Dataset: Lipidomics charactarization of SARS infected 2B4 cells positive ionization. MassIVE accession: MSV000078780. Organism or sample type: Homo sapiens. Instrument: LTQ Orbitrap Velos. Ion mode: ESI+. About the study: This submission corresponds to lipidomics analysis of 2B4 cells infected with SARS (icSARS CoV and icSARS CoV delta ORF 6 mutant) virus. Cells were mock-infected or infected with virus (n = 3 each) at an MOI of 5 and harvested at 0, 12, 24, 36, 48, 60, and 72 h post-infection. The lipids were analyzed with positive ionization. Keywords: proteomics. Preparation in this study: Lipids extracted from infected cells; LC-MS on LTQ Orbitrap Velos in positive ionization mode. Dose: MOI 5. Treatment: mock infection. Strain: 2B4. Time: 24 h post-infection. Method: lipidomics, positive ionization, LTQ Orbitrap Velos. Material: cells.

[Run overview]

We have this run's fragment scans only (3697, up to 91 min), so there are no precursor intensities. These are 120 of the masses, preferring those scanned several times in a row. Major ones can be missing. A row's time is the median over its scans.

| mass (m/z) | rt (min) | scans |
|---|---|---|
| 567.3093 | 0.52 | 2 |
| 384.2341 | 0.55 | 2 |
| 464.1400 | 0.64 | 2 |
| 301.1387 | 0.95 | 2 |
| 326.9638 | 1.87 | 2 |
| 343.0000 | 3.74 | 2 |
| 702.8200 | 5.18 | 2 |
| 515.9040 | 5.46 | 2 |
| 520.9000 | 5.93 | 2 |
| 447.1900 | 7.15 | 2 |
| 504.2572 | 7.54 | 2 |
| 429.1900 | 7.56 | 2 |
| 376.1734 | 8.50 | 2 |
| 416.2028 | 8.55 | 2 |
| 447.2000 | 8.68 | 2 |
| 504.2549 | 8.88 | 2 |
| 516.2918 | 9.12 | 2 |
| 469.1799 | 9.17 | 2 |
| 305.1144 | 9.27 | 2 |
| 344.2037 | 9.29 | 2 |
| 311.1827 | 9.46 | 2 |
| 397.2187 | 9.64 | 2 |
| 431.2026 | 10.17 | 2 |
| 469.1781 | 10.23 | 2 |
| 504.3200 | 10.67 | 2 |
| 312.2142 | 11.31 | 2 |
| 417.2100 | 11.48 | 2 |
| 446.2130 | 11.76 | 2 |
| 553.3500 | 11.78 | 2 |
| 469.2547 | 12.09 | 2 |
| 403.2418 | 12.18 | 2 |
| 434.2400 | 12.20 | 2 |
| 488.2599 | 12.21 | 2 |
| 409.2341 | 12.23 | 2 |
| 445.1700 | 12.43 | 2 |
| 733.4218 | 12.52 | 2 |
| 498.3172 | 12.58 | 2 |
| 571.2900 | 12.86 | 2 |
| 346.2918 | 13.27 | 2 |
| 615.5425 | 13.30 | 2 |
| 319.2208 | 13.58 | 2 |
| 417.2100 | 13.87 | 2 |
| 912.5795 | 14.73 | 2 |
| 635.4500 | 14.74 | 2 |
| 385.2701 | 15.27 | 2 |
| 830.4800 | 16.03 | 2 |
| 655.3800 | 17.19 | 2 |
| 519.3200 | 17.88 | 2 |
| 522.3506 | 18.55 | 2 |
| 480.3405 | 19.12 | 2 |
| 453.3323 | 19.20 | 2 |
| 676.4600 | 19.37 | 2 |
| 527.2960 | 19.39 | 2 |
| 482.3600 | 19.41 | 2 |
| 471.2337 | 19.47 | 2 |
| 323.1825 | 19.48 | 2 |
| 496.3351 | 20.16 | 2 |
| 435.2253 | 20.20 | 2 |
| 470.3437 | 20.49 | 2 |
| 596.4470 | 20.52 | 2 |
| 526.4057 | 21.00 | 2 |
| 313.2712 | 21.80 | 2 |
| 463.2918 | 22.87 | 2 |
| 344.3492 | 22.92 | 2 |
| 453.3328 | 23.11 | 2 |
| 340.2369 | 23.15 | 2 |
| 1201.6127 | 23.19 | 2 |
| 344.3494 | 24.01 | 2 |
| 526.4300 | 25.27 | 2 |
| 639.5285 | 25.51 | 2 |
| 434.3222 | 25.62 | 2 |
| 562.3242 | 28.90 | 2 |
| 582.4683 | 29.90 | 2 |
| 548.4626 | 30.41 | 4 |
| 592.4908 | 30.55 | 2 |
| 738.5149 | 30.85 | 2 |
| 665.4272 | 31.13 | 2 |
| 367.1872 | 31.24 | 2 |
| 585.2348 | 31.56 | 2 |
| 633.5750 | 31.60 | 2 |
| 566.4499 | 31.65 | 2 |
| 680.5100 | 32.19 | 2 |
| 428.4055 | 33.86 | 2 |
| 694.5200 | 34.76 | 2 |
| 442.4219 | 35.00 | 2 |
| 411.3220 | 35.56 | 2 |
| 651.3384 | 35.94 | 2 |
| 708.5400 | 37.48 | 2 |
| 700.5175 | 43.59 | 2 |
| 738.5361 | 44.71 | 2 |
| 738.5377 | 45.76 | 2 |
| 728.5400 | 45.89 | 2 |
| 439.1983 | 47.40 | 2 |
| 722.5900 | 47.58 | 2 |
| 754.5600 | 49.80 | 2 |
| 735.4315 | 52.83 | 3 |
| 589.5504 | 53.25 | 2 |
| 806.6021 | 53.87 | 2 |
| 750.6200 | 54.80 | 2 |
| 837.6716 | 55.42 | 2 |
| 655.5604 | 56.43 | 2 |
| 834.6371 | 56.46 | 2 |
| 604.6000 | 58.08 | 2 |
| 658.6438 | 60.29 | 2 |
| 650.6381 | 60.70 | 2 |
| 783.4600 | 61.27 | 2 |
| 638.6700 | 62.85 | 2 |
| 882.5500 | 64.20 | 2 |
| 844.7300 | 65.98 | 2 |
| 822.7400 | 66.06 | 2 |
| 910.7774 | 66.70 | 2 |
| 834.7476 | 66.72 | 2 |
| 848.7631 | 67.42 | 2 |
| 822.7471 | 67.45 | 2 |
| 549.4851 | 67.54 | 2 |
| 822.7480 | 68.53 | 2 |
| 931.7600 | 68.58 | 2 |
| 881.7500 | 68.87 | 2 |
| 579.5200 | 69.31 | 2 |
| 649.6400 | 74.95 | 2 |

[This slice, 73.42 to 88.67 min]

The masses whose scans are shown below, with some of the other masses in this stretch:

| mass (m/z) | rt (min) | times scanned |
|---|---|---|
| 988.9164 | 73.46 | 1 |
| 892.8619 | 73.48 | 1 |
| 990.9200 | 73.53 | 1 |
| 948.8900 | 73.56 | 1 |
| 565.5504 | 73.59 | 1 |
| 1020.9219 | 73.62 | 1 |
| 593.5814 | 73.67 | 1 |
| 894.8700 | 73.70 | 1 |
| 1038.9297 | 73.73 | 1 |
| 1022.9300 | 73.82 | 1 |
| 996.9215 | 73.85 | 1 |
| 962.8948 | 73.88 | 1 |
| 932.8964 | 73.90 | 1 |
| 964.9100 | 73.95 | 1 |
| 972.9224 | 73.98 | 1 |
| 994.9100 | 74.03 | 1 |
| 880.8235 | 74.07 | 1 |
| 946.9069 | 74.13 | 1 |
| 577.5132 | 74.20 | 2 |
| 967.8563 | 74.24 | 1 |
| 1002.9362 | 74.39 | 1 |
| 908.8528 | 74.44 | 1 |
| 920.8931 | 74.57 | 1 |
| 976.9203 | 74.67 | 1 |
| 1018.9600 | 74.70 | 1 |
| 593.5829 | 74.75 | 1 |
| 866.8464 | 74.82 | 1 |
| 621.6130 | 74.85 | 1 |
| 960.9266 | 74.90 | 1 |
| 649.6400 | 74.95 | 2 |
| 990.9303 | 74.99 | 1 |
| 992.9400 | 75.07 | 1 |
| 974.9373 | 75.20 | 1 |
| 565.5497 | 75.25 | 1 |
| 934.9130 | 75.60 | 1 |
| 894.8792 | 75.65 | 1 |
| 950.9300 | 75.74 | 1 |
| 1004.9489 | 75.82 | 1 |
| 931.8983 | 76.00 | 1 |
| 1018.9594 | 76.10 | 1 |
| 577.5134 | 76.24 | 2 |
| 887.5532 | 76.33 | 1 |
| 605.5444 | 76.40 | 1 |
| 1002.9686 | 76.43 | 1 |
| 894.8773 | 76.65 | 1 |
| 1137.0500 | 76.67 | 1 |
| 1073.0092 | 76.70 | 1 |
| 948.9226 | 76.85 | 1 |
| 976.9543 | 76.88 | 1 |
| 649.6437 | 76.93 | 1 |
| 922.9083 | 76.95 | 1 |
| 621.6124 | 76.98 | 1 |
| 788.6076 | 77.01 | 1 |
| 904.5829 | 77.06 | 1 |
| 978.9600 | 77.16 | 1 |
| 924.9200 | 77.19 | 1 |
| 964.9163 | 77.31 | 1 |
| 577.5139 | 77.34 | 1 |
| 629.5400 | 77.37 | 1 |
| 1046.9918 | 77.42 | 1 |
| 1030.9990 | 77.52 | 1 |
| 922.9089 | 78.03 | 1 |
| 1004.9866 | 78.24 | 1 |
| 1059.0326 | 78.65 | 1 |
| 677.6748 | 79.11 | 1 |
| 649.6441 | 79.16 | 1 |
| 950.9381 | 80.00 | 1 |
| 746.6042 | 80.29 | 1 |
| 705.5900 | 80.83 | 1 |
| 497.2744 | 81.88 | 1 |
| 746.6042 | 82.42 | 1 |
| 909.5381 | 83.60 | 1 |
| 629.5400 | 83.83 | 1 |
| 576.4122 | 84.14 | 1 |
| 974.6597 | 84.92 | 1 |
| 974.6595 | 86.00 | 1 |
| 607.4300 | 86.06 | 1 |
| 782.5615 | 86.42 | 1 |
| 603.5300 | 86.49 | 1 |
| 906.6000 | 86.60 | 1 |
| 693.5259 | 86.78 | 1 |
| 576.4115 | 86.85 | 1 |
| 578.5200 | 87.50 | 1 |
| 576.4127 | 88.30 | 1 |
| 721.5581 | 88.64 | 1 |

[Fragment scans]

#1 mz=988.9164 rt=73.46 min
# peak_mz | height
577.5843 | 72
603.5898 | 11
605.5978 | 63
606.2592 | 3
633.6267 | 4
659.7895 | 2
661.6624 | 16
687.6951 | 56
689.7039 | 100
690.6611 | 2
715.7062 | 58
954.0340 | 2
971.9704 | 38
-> Best ion formula, uncertain: C63H122NO6+.

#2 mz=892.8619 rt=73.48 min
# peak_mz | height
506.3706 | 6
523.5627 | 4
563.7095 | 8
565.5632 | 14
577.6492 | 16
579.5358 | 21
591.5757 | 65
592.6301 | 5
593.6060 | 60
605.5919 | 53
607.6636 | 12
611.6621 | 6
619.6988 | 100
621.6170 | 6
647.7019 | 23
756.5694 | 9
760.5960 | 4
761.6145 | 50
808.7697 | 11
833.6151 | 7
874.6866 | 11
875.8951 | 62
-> Best ion formula, uncertain: C57H114NO5+.

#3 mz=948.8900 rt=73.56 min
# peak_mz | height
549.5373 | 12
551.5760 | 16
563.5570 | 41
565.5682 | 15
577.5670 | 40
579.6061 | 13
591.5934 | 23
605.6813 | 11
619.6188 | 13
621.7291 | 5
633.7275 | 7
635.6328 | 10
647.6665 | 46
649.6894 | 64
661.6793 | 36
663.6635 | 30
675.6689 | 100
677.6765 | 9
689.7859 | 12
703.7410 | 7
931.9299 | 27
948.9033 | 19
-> Best ion formula, uncertain: C60H118NO6+. A better scan would help confirm this.

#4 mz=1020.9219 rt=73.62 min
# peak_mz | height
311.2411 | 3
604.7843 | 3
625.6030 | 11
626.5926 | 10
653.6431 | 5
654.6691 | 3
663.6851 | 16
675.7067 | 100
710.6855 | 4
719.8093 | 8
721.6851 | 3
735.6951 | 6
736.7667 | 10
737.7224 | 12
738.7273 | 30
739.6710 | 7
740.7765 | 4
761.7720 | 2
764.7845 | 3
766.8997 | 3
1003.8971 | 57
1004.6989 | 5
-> Best ion formula, uncertain: C67H122NO5+. This ion alone may not settle the call.
Annotated peaks:
- 735.6951 C51H91O2+
- 736.7667 C52H98N+
- 738.7273 C47H96NO4+
- 1003.8971 C67H119O5+ (loss of NH3)

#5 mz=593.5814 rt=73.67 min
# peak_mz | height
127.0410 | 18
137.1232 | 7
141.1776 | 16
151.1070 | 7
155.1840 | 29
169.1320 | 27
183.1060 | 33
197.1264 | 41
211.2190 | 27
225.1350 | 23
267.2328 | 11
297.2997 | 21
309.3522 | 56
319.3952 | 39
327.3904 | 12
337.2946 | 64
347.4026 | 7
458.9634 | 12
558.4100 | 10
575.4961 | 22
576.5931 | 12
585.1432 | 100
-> Best ion formula, uncertain: C39H77O3+. A better scan would help confirm this. Much of the strong signal is not assigned to this ion.

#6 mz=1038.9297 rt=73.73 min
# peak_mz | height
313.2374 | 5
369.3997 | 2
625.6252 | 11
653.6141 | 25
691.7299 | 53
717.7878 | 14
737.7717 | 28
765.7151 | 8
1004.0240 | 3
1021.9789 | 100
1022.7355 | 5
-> Best ion formula, uncertain: C67H124NO6+. A better scan would help confirm this.

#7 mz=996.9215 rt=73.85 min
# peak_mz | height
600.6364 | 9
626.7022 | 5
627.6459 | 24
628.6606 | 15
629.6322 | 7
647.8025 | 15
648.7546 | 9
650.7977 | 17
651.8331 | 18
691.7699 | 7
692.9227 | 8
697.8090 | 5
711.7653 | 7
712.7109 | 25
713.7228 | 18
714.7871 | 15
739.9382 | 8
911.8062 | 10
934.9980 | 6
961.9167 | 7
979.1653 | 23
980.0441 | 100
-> Best ion formula, uncertain: C65H122NO5+. A better scan would help confirm this.

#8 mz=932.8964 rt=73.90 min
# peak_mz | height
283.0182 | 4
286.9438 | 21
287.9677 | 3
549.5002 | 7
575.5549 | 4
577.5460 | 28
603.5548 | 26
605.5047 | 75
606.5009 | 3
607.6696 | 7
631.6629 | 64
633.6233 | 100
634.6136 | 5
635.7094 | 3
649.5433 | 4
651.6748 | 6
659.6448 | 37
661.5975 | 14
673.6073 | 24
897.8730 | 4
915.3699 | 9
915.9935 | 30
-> Best ion formula, uncertain: C60H118NO5+. A better scan would help confirm this.

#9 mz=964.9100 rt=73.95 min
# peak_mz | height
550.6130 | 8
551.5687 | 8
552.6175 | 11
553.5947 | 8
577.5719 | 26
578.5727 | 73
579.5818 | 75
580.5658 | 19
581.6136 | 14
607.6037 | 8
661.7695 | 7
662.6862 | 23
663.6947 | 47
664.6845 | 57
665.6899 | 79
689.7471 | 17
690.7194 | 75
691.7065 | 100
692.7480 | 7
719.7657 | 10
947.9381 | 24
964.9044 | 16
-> Best ion formula, uncertain: C61H120NO6+. The selected precursor is its M+2 isotope peak.

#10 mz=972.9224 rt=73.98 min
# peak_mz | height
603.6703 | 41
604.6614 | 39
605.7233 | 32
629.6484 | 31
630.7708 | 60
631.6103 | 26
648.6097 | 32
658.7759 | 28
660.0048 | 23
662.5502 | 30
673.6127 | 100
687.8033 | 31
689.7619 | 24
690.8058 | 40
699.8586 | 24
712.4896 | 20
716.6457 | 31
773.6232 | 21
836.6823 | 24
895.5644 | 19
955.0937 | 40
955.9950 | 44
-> Best ion formula, uncertain: C63H122NO5+. A better scan would help confirm this.

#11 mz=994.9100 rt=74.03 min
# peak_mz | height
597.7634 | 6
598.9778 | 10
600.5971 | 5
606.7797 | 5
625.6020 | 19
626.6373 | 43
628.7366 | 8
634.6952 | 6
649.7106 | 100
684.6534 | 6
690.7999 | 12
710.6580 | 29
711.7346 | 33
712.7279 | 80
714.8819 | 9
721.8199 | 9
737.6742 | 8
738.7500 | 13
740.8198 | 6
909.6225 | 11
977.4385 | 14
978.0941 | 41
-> Best ion formula, uncertain: C63H121NNaO5+. This ion alone may not settle the call.
Annotated peaks:
- 626.6373 C40H84NO3+
- 710.6580 C44H88NO5+
- 711.7346 C50H95O+
- 737.6742 C48H90NaO3+

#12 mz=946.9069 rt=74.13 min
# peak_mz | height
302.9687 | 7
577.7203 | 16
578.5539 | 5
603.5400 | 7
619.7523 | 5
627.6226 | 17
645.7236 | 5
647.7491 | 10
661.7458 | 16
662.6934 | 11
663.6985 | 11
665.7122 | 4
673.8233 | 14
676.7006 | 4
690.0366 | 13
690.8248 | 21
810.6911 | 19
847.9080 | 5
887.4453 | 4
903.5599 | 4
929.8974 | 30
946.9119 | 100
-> Best ion formula, uncertain: C61H120NO5+. A better scan would help confirm this.

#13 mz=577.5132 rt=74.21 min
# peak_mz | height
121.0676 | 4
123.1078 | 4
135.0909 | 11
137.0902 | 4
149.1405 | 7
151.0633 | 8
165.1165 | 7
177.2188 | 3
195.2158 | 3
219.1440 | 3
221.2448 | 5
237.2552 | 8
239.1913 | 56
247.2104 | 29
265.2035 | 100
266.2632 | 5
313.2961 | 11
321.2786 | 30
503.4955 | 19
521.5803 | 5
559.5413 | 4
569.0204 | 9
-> Ion formula C37H69O4+; adduct and structure open. A better scan would help confirm this.

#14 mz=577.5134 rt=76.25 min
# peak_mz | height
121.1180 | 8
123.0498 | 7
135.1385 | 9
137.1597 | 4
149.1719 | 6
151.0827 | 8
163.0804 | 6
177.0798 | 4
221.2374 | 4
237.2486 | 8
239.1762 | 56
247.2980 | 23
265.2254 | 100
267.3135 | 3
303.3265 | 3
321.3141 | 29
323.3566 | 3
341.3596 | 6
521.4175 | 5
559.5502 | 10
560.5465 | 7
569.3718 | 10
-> Best ion formula, uncertain: C37H69O4+. A better scan would help confirm this.

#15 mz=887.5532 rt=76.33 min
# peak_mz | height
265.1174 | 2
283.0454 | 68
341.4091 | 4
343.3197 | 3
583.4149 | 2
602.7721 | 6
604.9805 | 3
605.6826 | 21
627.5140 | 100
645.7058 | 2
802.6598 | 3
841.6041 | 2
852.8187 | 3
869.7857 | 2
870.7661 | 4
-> Ion C45H85NaO13P+, likely [M+Na]+ of C45H85O13P; structure open. A better scan would help confirm this.

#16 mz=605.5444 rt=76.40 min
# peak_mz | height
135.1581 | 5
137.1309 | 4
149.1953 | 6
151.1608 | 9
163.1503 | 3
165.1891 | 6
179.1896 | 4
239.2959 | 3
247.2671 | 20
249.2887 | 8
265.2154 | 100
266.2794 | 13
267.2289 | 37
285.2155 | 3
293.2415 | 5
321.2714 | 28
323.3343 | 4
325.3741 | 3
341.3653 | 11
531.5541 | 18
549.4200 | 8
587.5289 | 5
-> Best ion formula, uncertain: C39H73O4+.
Annotated peaks:
- 137.1309 C10H17+
- 265.2154 C17H29O2+
- 267.2289 C17H31O2+

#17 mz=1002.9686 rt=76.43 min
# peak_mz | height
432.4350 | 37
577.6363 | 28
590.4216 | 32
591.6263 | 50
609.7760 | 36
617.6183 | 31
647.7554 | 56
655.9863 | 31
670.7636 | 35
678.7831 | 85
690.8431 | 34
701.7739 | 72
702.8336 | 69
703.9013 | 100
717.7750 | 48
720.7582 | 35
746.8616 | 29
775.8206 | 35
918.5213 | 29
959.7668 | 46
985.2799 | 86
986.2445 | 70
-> Best ion formula, uncertain: C65H128NO5+. A better scan would help confirm this.

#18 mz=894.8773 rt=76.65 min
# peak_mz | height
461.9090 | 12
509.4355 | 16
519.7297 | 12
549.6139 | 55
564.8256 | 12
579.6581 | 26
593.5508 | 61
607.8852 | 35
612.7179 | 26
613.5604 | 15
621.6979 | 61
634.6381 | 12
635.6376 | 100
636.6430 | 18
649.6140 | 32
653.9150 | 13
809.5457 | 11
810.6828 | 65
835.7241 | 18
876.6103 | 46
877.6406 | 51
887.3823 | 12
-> Best ion formula, uncertain: C57H116NO5+. A better scan would help confirm this.

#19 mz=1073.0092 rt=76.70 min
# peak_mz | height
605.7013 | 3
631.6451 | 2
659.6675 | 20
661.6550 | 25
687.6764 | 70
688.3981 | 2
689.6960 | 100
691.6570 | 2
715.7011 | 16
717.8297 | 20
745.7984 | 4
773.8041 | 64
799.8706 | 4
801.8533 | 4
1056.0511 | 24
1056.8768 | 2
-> Best ion formula, uncertain: C69H134NO6+. A better scan would help confirm this.
Annotated peaks:
- 659.6675 C45H87O2+
- 773.8041 C53H105O2+

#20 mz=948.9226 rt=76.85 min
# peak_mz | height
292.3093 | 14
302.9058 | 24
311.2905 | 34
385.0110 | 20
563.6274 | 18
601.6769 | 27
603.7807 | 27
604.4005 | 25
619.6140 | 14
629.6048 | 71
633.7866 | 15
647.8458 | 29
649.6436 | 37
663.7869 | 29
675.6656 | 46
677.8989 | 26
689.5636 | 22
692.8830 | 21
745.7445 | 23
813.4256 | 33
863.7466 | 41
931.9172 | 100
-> Best ion formula, uncertain: C61H122NO5+.

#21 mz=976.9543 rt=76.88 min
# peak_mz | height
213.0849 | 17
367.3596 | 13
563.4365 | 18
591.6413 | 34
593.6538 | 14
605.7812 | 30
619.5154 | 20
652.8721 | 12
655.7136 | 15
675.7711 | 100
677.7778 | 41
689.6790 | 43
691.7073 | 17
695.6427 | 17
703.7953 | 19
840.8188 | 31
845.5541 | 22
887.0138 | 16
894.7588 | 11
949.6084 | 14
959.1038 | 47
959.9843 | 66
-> Best ion formula, uncertain: C63H126NO5+.

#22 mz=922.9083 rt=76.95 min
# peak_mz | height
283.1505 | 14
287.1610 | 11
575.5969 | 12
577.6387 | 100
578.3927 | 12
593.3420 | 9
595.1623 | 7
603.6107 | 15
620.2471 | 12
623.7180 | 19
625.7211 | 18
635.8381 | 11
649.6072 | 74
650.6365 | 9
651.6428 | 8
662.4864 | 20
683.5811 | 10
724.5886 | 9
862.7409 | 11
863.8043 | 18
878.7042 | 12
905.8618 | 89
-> Best ion formula, uncertain: C59H120NO5+. A better scan would help confirm this. Much of the strong signal is not assigned to this ion.

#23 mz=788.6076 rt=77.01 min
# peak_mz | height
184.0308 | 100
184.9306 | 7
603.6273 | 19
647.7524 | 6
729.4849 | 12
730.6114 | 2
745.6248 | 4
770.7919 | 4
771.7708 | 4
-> Best ion formula, uncertain: C44H87NO8P+. A better scan would help confirm this.

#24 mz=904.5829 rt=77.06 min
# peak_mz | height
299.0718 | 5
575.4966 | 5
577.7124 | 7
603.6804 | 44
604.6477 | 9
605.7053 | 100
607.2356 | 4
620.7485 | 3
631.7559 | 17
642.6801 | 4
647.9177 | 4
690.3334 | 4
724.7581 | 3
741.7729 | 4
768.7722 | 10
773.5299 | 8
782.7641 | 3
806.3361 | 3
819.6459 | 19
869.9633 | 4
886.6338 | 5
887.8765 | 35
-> Best ion formula, uncertain: C47H87NO13P+. Much of the strong signal is not assigned to this ion.

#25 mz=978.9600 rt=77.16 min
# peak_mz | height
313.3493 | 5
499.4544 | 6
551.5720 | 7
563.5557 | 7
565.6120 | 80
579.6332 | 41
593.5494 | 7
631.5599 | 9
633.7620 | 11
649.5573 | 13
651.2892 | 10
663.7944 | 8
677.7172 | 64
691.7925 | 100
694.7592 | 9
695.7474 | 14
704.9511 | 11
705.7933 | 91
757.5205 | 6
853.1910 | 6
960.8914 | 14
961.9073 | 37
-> Best ion formula, uncertain: C63H126NO5+. The selected precursor is its M+2 isotope peak.

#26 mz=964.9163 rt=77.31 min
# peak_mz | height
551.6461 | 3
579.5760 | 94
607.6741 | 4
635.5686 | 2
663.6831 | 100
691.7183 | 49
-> Ion formula C61H122NO6+; adduct and structure open. A better scan would help confirm this.

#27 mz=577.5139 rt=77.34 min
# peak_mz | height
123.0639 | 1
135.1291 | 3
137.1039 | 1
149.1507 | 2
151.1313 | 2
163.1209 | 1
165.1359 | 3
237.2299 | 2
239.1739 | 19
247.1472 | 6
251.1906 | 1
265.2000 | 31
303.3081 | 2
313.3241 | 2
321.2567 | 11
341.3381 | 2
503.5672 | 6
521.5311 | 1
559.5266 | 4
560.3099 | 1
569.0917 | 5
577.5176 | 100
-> Ion formula C37H69O4+; adduct and structure open. A better scan would help confirm this.

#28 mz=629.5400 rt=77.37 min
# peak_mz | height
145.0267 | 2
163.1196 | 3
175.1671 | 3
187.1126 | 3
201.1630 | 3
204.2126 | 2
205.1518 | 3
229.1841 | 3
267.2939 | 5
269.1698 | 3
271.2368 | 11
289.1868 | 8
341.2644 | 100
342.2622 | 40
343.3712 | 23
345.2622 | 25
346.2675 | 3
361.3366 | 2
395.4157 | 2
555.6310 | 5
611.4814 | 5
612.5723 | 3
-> Ranked ion formulas (unconfirmed): C36H73N2O6+ 0.22.

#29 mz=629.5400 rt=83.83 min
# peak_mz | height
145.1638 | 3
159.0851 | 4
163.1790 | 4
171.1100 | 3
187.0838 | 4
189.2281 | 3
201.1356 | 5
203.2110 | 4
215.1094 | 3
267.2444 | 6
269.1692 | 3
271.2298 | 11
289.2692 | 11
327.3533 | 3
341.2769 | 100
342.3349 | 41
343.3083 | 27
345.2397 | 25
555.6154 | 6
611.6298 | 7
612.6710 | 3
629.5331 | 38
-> Ranked ion formulas (unconfirmed): C36H73N2O6+ 0.30.

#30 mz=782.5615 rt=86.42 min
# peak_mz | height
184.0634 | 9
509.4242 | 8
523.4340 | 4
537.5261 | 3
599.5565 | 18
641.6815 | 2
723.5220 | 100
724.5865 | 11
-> Ion formula C42H82NNaO8P+; adduct and structure open. Class: Glycerophospholipids. A better scan would help confirm this.
Annotated peaks:
- 599.5565 C37H75O5+
- 723.5220 C40H77NaO7P+ (loss of C2H5NO)

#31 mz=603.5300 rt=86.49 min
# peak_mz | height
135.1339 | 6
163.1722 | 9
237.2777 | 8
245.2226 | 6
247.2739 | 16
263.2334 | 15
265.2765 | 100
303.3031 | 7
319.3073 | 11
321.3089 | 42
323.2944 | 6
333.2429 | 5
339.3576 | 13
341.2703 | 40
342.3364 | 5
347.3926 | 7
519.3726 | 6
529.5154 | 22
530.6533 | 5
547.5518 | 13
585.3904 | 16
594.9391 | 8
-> Best ion formula, uncertain: C39H71O4+.

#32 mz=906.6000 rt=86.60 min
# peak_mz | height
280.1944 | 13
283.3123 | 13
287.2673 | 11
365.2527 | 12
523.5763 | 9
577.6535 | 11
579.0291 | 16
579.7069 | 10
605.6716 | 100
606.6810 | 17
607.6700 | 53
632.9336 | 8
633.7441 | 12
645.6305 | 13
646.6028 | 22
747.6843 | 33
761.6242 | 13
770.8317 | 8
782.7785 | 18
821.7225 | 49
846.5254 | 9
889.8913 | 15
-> Best ion formula, uncertain: C47H89NO13P+. This ion alone may not settle the call.

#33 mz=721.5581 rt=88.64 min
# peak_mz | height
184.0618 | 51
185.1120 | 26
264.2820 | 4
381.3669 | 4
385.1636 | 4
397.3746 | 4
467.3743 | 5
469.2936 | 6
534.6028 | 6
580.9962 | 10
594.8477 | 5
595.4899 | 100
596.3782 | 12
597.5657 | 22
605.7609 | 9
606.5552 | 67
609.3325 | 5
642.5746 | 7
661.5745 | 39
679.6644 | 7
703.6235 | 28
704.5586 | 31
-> Ranked ion formulas (unconfirmed): C42H78N2O5P+ 0.12.

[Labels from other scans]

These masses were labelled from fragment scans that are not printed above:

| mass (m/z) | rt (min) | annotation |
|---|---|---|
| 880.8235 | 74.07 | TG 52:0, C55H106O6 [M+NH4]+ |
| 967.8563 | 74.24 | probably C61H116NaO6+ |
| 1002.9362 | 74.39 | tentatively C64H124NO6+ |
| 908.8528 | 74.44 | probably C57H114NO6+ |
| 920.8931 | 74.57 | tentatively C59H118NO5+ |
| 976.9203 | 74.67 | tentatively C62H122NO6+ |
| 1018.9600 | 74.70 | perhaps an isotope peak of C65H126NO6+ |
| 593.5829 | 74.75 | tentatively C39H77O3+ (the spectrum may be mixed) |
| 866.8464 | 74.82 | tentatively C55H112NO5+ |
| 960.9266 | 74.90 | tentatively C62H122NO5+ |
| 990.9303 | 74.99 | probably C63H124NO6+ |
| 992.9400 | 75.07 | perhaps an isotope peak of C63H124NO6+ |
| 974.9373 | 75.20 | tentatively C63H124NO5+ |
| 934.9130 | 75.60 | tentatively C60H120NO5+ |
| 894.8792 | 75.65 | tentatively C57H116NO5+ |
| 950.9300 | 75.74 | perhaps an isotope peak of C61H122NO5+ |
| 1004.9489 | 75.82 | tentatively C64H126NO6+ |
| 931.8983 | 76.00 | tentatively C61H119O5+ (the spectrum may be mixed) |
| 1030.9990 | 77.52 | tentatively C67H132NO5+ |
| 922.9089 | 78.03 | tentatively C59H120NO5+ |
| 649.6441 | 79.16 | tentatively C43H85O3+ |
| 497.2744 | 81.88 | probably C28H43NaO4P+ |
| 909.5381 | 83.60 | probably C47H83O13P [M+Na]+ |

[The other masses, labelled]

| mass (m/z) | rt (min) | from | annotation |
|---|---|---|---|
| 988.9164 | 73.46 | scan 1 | tentatively C63H122NO6+ |
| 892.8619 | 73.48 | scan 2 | tentatively C57H114NO5+ |
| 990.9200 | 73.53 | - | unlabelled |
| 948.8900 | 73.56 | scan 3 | tentatively C60H118NO6+ |
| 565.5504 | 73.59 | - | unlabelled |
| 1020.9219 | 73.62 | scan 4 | tentatively C67H122NO5+ |
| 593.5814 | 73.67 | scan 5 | tentatively C39H77O3+ (the spectrum may be mixed) |
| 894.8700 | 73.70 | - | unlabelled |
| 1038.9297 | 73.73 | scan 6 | tentatively C67H124NO6+ |
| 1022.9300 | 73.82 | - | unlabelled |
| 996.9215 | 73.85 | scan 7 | tentatively C65H122NO5+ |
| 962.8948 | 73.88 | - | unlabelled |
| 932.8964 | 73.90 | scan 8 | tentatively C60H118NO5+ |
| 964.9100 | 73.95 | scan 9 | perhaps an isotope peak of C61H120NO6+ |
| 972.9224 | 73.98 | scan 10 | tentatively C63H122NO5+ |
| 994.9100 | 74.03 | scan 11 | tentatively C63H121NNaO5+ |
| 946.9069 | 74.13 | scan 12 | tentatively C61H120NO5+ |
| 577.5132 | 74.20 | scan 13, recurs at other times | probably C37H69O4+ (perhaps background, or a peak's tail) |
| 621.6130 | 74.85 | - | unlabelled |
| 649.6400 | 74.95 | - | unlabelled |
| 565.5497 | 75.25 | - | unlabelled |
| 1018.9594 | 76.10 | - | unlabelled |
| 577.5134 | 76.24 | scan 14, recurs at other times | tentatively C37H69O4+ (perhaps background, or a peak's tail) |
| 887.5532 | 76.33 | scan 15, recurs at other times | probably C45H85O13P [M+Na]+ (perhaps background, or a peak's tail) |
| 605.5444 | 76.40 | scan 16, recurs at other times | tentatively C39H73O4+ (perhaps background, or a peak's tail) |
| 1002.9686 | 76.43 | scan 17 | tentatively C65H128NO5+ |
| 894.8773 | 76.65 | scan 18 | tentatively C57H116NO5+ |
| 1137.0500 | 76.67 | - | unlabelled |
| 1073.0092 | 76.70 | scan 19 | tentatively C69H134NO6+ |
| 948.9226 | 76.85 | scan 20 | tentatively C61H122NO5+ |
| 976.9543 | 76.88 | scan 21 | tentatively C63H126NO5+ |
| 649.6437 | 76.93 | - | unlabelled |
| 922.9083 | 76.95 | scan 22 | tentatively C59H120NO5+ (the spectrum may be mixed) |
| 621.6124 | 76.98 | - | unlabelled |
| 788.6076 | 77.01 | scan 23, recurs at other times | tentatively C44H87NO8P+ (perhaps background, or a peak's tail) |
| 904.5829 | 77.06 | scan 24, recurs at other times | tentatively C47H87NO13P+ (the spectrum may be mixed) (perhaps background, or a peak's tail) |
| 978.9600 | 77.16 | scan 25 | perhaps an isotope peak of C63H126NO5+ |
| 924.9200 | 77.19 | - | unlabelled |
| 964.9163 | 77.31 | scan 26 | probably C61H122NO6+ |
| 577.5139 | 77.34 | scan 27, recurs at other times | probably C37H69O4+ (perhaps background, or a peak's tail) |
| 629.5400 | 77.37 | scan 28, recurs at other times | unlabelled (perhaps background, or a peak's tail) |
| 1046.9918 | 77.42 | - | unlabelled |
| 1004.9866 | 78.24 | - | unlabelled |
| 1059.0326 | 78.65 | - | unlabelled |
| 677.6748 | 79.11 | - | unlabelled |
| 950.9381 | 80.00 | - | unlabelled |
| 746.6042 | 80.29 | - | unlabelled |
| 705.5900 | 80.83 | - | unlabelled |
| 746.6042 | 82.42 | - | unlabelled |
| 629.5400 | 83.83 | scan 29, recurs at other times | unlabelled (perhaps background, or a peak's tail) |
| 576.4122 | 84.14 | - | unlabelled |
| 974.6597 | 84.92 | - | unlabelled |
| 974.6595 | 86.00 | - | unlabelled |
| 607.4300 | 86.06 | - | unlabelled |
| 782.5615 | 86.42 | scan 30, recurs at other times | probably C42H82NNaO8P+ (perhaps background, or a peak's tail) |
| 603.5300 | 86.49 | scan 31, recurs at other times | tentatively C39H71O4+ (perhaps background, or a peak's tail) |
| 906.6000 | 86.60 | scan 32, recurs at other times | tentatively C47H89NO13P+ (perhaps background, or a peak's tail) |
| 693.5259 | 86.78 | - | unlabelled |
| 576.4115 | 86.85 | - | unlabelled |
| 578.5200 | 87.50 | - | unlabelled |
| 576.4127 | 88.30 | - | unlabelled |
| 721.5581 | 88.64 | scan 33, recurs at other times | unlabelled (perhaps background, or a peak's tail) |